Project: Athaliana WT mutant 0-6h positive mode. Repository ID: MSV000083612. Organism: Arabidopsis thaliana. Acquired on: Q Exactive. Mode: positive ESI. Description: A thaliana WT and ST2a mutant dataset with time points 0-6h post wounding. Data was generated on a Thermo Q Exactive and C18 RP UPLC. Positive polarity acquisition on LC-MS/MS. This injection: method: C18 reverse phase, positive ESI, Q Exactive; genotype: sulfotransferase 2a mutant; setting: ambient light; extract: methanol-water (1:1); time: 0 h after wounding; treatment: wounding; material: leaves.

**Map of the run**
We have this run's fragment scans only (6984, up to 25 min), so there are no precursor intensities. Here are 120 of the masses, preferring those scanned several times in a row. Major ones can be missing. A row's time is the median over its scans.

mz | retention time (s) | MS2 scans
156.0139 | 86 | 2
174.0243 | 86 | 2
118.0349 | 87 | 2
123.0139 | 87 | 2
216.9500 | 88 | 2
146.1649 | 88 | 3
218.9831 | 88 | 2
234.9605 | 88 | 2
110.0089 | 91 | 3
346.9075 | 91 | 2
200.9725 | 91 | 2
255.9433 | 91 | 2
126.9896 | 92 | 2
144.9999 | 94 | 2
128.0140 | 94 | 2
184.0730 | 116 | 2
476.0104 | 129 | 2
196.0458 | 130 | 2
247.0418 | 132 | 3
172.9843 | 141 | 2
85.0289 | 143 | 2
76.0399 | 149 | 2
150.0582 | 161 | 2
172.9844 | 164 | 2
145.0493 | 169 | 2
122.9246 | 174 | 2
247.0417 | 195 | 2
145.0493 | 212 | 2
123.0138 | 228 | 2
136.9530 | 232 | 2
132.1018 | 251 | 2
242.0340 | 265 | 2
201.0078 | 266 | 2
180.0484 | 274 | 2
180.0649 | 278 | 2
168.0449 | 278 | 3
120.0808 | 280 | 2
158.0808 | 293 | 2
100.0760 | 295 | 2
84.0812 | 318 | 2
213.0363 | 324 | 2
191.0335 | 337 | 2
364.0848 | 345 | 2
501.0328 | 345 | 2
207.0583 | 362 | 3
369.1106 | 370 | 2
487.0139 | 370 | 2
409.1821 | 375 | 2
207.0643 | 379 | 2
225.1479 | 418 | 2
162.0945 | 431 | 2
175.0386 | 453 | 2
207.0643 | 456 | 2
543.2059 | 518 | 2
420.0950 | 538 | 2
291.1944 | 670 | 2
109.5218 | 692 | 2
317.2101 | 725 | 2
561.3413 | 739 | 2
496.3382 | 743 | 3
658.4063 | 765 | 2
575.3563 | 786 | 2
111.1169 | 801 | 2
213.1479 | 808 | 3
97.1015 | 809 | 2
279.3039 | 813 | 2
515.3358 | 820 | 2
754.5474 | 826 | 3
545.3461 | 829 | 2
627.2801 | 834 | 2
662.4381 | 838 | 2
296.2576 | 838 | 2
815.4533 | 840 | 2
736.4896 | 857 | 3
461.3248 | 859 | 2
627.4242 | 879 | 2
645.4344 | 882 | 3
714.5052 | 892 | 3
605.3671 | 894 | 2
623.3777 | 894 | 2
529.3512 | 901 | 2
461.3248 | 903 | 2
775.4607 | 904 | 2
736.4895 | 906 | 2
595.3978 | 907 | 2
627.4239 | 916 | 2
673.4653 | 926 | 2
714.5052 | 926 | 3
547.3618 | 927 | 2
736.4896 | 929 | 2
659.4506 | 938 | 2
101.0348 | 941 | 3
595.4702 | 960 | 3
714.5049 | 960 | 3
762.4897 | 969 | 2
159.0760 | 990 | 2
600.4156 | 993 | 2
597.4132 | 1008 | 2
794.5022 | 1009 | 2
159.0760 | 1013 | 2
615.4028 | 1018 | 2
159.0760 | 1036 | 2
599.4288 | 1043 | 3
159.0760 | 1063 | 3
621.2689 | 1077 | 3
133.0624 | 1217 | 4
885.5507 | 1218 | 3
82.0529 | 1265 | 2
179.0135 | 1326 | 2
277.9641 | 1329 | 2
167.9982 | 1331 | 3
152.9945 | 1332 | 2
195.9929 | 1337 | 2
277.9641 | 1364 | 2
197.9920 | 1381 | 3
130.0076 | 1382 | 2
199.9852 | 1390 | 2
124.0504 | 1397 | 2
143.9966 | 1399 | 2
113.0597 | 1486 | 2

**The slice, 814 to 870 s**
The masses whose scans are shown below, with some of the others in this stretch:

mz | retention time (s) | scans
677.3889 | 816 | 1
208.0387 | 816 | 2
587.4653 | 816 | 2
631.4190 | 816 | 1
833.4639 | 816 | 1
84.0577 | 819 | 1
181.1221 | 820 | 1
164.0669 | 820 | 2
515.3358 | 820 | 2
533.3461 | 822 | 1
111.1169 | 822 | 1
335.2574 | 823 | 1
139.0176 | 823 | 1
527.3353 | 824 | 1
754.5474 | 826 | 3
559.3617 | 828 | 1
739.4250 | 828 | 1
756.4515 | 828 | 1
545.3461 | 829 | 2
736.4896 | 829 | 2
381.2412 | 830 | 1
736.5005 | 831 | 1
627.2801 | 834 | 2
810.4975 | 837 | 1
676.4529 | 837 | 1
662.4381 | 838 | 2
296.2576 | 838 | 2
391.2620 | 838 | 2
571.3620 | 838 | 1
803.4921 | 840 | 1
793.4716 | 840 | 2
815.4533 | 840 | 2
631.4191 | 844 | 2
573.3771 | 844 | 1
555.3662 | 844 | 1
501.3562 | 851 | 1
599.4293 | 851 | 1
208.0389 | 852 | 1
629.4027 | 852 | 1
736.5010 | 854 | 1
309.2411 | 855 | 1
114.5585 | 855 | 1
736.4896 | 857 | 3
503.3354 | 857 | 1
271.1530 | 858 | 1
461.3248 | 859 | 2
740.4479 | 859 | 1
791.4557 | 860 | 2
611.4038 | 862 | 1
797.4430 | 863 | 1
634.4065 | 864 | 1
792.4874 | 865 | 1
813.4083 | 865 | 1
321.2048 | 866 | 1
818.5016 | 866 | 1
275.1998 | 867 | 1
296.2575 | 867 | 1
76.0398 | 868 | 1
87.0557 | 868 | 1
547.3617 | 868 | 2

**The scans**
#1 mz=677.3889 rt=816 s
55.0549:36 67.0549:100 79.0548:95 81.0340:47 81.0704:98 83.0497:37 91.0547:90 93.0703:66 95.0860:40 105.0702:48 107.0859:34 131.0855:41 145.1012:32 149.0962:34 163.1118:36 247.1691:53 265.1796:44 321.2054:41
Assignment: Tentative composition C37H57O11+. Confidence 0.77.
Peaks: 55.0549: C4H7+ | 67.0549: C5H7+ | 79.0548: C6H7+ | 81.0340: C5H5O+ | 81.0704: C6H9+ | 83.0497: C5H7O+ | 91.0547: C7H7+ | 93.0703: C7H9+ | 95.0860: C7H11+ | 105.0702: C8H9+ | 107.0859: C8H11+ | 131.0855: C10H11+ | 145.1012: C11H13+ | 149.0962: C10H13O+ | 163.1118: C11H15O+ | 247.1691: C16H23O2+ | 265.1796: C16H25O3+ | 321.2054: C19H29O4+

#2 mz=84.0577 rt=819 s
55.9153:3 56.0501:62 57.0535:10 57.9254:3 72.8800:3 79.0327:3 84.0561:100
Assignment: Likely formula C3H5N3 ([M+H]+, ion C3H6N3+).

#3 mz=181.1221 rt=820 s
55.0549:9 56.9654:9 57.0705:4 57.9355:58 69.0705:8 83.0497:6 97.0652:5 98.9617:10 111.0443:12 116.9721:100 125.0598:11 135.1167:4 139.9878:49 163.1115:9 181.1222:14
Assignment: Likely formula C11H16O2 ([M+H]+, ion C11H17O2+). Much of the strong signal is not assigned to this ion.

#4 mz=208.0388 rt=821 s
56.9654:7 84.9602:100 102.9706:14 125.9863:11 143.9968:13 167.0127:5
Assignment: Likely inorganic or metal-containing ion. Confidence 0.80.

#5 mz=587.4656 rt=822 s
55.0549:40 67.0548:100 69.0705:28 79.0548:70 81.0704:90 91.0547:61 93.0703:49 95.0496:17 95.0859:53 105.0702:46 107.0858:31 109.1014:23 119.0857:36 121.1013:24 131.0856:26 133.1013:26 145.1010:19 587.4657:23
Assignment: Tentative composition C37H63O5+.
Peaks: 55.0549: C4H7+ | 67.0548: C5H7+ | 69.0705: C5H9+ | 79.0548: C6H7+ | 81.0704: C6H9+ | 91.0547: C7H7+ | 93.0703: C7H9+ | 95.0496: C6H7O+ | 95.0859: C7H11+ | 105.0702: C8H9+ | 107.0858: C8H11+ | 109.1014: C8H13+ | 119.0857: C9H11+ | 121.1013: C9H13+ | 131.0856: C10H11+ | 133.1013: C10H13+ | 145.1010: C11H13+ | 587.4657: precursor

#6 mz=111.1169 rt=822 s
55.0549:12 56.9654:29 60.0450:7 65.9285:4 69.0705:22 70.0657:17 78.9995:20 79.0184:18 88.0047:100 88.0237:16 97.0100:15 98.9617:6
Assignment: Neutral losses: C3H6 to 69.0705, C4H8 to 55.0549. Low-mass fragments fit 69.0705 C5H9+, 55.0549 C4H7+.

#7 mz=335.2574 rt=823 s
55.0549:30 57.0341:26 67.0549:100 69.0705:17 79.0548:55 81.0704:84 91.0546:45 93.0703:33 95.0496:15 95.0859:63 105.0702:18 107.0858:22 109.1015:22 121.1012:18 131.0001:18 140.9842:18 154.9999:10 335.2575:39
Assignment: A weak lead: MG 18:3, C21H36O4, [M+H-H2O]+. Confidence 0.59.
Peaks: 55.0549: C4H7+ | 57.0341: C3H5O+ | 67.0549: C5H7+ | 69.0705: C5H9+ | 79.0548: C6H7+ | 81.0704: C6H9+ | 91.0546: C7H7+ | 93.0703: C7H9+ | 95.0496: C6H7O+ | 95.0859: C7H11+ | 105.0702: C8H9+ | 107.0858: C8H11+ | 109.1015: C8H13+ | 121.1012: C9H13+ | 335.2575: precursor

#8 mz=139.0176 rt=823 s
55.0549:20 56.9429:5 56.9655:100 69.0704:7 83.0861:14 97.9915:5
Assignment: Likely calcium adduct ion: CaC4H7N2O+. Confidence 0.79.

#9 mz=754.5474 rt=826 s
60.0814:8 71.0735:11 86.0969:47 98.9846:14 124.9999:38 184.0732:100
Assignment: Low-mass fragments fit 86.0969 C5H12N+, 60.0814 C3H10N+.

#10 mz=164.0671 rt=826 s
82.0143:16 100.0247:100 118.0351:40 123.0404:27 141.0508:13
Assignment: Likely magnesium adduct ion: MgC6H10N3O+. Confidence 0.56.

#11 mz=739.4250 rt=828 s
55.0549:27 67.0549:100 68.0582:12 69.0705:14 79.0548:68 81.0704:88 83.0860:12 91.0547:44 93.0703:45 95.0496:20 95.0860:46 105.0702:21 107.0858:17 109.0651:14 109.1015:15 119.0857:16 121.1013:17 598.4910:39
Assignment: Tentative composition C39H63O13+. Another ion of the same compound would help confirm this. Confidence 0.54.
Peaks: 55.0549: C4H7+ | 67.0549: C5H7+ | 69.0705: C5H9+ | 79.0548: C6H7+ | 81.0704: C6H9+ | 83.0860: C6H11+ | 91.0547: C7H7+ | 93.0703: C7H9+ | 95.0496: C6H7O+ | 95.0860: C7H11+ | 105.0702: C8H9+ | 107.0858: C8H11+ | 109.0651: C7H9O+ | 109.1015: C8H13+ | 119.0857: C9H11+ | 121.1013: C9H13+

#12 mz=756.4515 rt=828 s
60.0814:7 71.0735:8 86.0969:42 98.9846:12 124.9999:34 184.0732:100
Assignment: Low-mass fragments fit 86.0969 C5H12N+, 60.0814 C3H10N+. Tentative formulas, best first: C37H67NNaO13+, score 0.10.

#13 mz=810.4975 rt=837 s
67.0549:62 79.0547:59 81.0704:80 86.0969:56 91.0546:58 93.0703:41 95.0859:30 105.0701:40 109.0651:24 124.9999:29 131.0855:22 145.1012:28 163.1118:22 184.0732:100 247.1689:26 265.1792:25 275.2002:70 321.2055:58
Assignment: Low-mass fragments fit 145.1012 C11H13+, 131.0855 C10H11+, 109.0651 C7H9O+, 105.0701 C8H9+, 95.0859 C7H11+, 93.0703 C7H9+, 91.0546 C7H7+, 86.0969 C5H12N+, 81.0704 C6H9+, 79.0547 C6H7+, 67.0549 C5H7+. Possible markers: 91.0546 (benzyl or tropylium).

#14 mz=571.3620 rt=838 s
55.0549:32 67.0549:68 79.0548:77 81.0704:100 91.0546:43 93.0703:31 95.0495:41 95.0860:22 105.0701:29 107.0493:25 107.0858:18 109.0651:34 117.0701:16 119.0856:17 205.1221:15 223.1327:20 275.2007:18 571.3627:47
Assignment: Ion formula C34H51O7+; adduct and structure open. Confidence 1.00.
Peaks: 55.0549: C4H7+ | 67.0549: C5H7+ | 79.0548: C6H7+ | 81.0704: C6H9+ | 91.0546: C7H7+ | 93.0703: C7H9+ | 95.0495: C6H7O+ | 95.0860: C7H11+ | 105.0701: C8H9+ | 107.0493: C7H7O+ | 107.0858: C8H11+ | 109.0651: C7H9O+ | 117.0701: C9H9+ | 119.0856: C9H11+ | 205.1221: C13H17O2+ | 223.1327: C13H19O3+ | 275.2007: C18H27O2+ | 571.3627: precursor

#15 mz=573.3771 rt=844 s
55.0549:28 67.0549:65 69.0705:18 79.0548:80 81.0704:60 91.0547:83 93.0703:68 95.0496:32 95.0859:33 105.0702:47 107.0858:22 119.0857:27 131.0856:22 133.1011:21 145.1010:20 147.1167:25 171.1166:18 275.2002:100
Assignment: Ion formula C34H53O7+; adduct and structure open. Confidence 0.95.
Peaks: 55.0549: C4H7+ | 67.0549: C5H7+ | 69.0705: C5H9+ | 79.0548: C6H7+ | 81.0704: C6H9+ | 91.0547: C7H7+ | 93.0703: C7H9+ | 95.0496: C6H7O+ | 95.0859: C7H11+ | 105.0702: C8H9+ | 107.0858: C8H11+ | 119.0857: C9H11+ | 131.0856: C10H11+ | 133.1011: C10H13+ | 145.1010: C11H13+ | 147.1167: C11H15+ | 171.1166: C13H15+ | 275.2002: C18H27O2+

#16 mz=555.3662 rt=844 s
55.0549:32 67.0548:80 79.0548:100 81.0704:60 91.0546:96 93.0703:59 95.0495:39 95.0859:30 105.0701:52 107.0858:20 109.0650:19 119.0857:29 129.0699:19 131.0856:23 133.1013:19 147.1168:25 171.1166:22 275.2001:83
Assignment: Ion formula C34H51O6+; adduct and structure open. Confidence 0.98.
Peaks: 55.0549: C4H7+ | 67.0548: C5H7+ | 79.0548: C6H7+ | 81.0704: C6H9+ | 91.0546: C7H7+ | 93.0703: C7H9+ | 95.0495: C6H7O+ | 95.0859: C7H11+ | 105.0701: C8H9+ | 107.0858: C8H11+ | 109.0650: C7H9O+ | 119.0857: C9H11+ | 129.0699: C10H9+ | 131.0856: C10H11+ | 133.1013: C10H13+ | 147.1168: C11H15+ | 171.1166: C13H15+ | 275.2001: C18H27O2+

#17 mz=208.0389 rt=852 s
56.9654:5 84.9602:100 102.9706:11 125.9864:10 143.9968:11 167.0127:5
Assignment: Likely inorganic or metal-containing ion. Confidence 0.80.

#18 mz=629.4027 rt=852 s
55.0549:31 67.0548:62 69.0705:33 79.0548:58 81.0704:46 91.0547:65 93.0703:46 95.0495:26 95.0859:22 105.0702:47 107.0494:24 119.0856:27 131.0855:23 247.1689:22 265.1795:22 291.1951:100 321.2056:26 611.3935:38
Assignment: Likely formula C37H56O8 ([M+H]+, ion C37H57O8+). Confidence 0.74.
Peaks: 55.0549: C4H7+ | 67.0548: C5H7+ | 69.0705: C5H9+ | 79.0548: C6H7+ | 81.0704: C6H9+ | 91.0547: C7H7+ | 93.0703: C7H9+ | 95.0495: C6H7O+ | 95.0859: C7H11+ | 105.0702: C8H9+ | 107.0494: C7H7O+ | 119.0856: C9H11+ | 131.0855: C10H11+ | 247.1689: C16H23O2+ | 265.1795: C16H25O3+ | 291.1951: C18H27O3+ | 321.2056: C19H29O4+ | 611.3935: C37H55O7+ (loss of H2O)

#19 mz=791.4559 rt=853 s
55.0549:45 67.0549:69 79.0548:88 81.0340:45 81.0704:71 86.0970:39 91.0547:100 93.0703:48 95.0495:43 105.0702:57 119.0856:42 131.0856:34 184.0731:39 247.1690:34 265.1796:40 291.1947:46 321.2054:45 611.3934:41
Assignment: Neutral losses: C6H12O6 to 611.3934. Low-mass fragments fit 131.0856 C10H11+, 119.0856 C9H11+, 105.0702 C8H9+, 95.0495 C6H7O+, 93.0703 C7H9+, 91.0547 C7H7+, 86.0970 C5H12N+, 81.0704 C6H9+, 81.0340 C5H5O+, 79.0548 C6H7+, 67.0549 C5H7+, 55.0549 C4H7+. Possible markers: 91.0547 (benzyl or tropylium).

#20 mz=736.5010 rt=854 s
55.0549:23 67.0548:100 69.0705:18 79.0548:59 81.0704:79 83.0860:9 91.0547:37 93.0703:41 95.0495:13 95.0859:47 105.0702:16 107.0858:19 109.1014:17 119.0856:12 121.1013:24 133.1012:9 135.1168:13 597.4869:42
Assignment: Low-mass fragments fit 135.1168 C10H15+, 133.1012 C10H13+, 121.1013 C9H13+, 119.0856 C9H11+, 109.1014 C8H13+, 107.0858 C8H11+, 105.0702 C8H9+, 95.0859 C7H11+, 95.0495 C6H7O+, 93.0703 C7H9+, 91.0547 C7H7+, 83.0860 C6H11+, 81.0704 C6H9+, 79.0548 C6H7+, 69.0705 C5H9+, 67.0548 C5H7+, 55.0549 C4H7+. Possible markers: 91.0547 (benzyl or tropylium). Tentative formulas, best first: C41H70NO10+, score 0.13. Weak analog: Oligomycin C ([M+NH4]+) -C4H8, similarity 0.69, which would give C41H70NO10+.

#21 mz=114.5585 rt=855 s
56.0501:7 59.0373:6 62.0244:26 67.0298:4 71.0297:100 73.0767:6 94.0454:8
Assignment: Unknown.

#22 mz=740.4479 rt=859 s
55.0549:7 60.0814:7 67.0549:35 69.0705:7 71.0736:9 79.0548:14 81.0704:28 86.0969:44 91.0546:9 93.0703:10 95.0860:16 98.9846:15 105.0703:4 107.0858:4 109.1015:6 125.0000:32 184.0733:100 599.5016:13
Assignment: Tentative formulas, best first: C39H67NO10P+, score 0.69. Top candidate: [M+H]+ of C39H66NO10P. If C39H67NO10P+: fragment formulas: 184.0733 C5H15NO4P+, 125.0000 C2H6O4P+, 109.1015 C8H13+, 107.0858 C8H11+, 105.0703 C8H9+, 98.9846 H4O4P+, 95.0860 C7H11+, 93.0703 C7H9+, 91.0546 C7H7+, 86.0969 C5H12N+, 81.0704 C6H9+, 79.0548 C6H7+, 69.0705 C5H9+, 67.0549 C5H7+, 60.0814 C3H10N+, 55.0549 C4H7+.

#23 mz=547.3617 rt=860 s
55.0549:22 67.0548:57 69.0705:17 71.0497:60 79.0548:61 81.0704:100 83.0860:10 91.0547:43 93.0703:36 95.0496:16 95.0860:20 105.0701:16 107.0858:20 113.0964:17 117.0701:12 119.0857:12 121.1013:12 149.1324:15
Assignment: Tentative formulas, best first: C32H51O7+, score 0.86. If C32H51O7+: peaks explained: 149.1324 C11H17+, 121.1013 C9H13+, 119.0857 C9H11+, 117.0701 C9H9+, 113.0964 C7H13O+, 107.0858 C8H11+, 105.0701 C8H9+, 95.0860 C7H11+, 95.0496 C6H7O+, 93.0703 C7H9+, 91.0547 C7H7+, 83.0860 C6H11+, 81.0704 C6H9+, 79.0548 C6H7+, 71.0497 C4H7O+, 69.0705 C5H9+, 67.0548 C5H7+, 55.0549 C4H7+.

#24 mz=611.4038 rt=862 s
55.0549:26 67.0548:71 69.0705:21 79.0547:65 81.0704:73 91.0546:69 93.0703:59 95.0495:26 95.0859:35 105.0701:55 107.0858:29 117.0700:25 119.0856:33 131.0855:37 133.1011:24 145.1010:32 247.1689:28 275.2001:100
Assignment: Low-mass fragments fit 145.1010 C11H13+, 133.1011 C10H13+, 131.0855 C10H11+, 119.0856 C9H11+, 117.0700 C9H9+, 107.0858 C8H11+, 105.0701 C8H9+, 95.0859 C7H11+, 95.0495 C6H7O+, 93.0703 C7H9+, 91.0546 C7H7+, 81.0704 C6H9+, 79.0547 C6H7+, 69.0705 C5H9+, 67.0548 C5H7+, 55.0549 C4H7+. Possible markers: 91.0546 (benzyl or tropylium). Tentative formulas, best first: C36H55N2O6+, score 0.33.

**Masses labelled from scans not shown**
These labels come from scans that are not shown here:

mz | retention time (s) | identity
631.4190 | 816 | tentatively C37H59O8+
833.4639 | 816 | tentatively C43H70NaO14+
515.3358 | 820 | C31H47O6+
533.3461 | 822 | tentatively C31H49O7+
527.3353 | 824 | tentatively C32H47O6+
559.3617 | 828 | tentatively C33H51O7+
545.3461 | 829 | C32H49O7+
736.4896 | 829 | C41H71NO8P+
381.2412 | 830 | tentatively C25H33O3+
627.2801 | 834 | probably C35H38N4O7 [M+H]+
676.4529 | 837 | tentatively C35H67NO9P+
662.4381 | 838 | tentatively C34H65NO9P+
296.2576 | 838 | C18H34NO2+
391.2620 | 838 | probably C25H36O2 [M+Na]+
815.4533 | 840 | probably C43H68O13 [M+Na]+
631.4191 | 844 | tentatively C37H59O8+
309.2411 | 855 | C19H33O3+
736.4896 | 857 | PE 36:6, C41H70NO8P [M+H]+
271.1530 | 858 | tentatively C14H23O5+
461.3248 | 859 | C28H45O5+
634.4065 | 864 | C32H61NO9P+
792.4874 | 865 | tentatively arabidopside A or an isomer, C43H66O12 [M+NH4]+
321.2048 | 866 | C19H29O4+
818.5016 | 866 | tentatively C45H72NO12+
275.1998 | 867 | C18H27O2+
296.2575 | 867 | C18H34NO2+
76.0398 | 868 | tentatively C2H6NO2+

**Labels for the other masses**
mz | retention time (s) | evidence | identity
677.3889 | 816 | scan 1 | tentatively C37H57O11+
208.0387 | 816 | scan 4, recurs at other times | probably an inorganic or metal-containing ion (perhaps background, or a peak's tail)
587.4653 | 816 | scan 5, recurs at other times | tentatively C37H63O5+ (perhaps background, or a peak's tail)
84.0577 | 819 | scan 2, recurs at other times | probably C3H5N3 [M+H]+ (perhaps background, or a peak's tail)
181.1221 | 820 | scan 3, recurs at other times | probably C11H16O2 [M+H]+ (the spectrum may be mixed) (perhaps background, or a peak's tail)
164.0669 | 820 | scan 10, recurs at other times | probably a magnesium adduct ion (perhaps background, or a peak's tail)
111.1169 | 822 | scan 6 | not assigned
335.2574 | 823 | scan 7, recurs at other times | tentatively MG 18:3, C21H36O4 [M+H-H2O]+ (perhaps background, or a peak's tail)
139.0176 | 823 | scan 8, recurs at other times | probably a calcium adduct ion (perhaps background, or a peak's tail)
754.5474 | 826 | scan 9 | not assigned
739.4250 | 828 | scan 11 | tentatively C39H63O13+
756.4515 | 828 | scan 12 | not assigned
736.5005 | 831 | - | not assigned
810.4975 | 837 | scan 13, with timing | probably [M+NH4]+ of the molecule that gives 815.4533 (C43H68O13)
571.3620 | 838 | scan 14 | C34H51O7+
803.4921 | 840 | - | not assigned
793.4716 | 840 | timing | probably [M+H]+ of the molecule that gives 815.4533 (C43H68O13)
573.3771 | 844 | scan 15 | C34H53O7+
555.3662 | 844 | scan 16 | C34H51O6+
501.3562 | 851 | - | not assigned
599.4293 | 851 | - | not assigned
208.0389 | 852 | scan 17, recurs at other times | probably an inorganic or metal-containing ion (perhaps background, or a peak's tail)
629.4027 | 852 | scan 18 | probably C37H56O8 [M+H]+
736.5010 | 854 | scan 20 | not assigned
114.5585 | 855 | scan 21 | not assigned
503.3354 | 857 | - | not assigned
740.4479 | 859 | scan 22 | not assigned
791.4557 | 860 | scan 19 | not assigned
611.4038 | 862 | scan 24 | not assigned
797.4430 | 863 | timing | probably [M+Na]+ of the molecule that gives 792.4874 (tentatively arabidopside A or an isomer)
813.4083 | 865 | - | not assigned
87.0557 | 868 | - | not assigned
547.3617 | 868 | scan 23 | not assigned

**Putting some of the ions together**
- At 840 s, 3 masses probably come from one molecule, C43H68O13: 815.4533 [M+Na]+, 793.4716 [M+H]+ and 810.4975 [M+NH4]+.
- At 865 s, 2 masses probably come from one molecule, tentatively arabidopside A or an isomer (C43H66O12): 792.4874 [M+NH4]+ and 797.4430 [M+Na]+.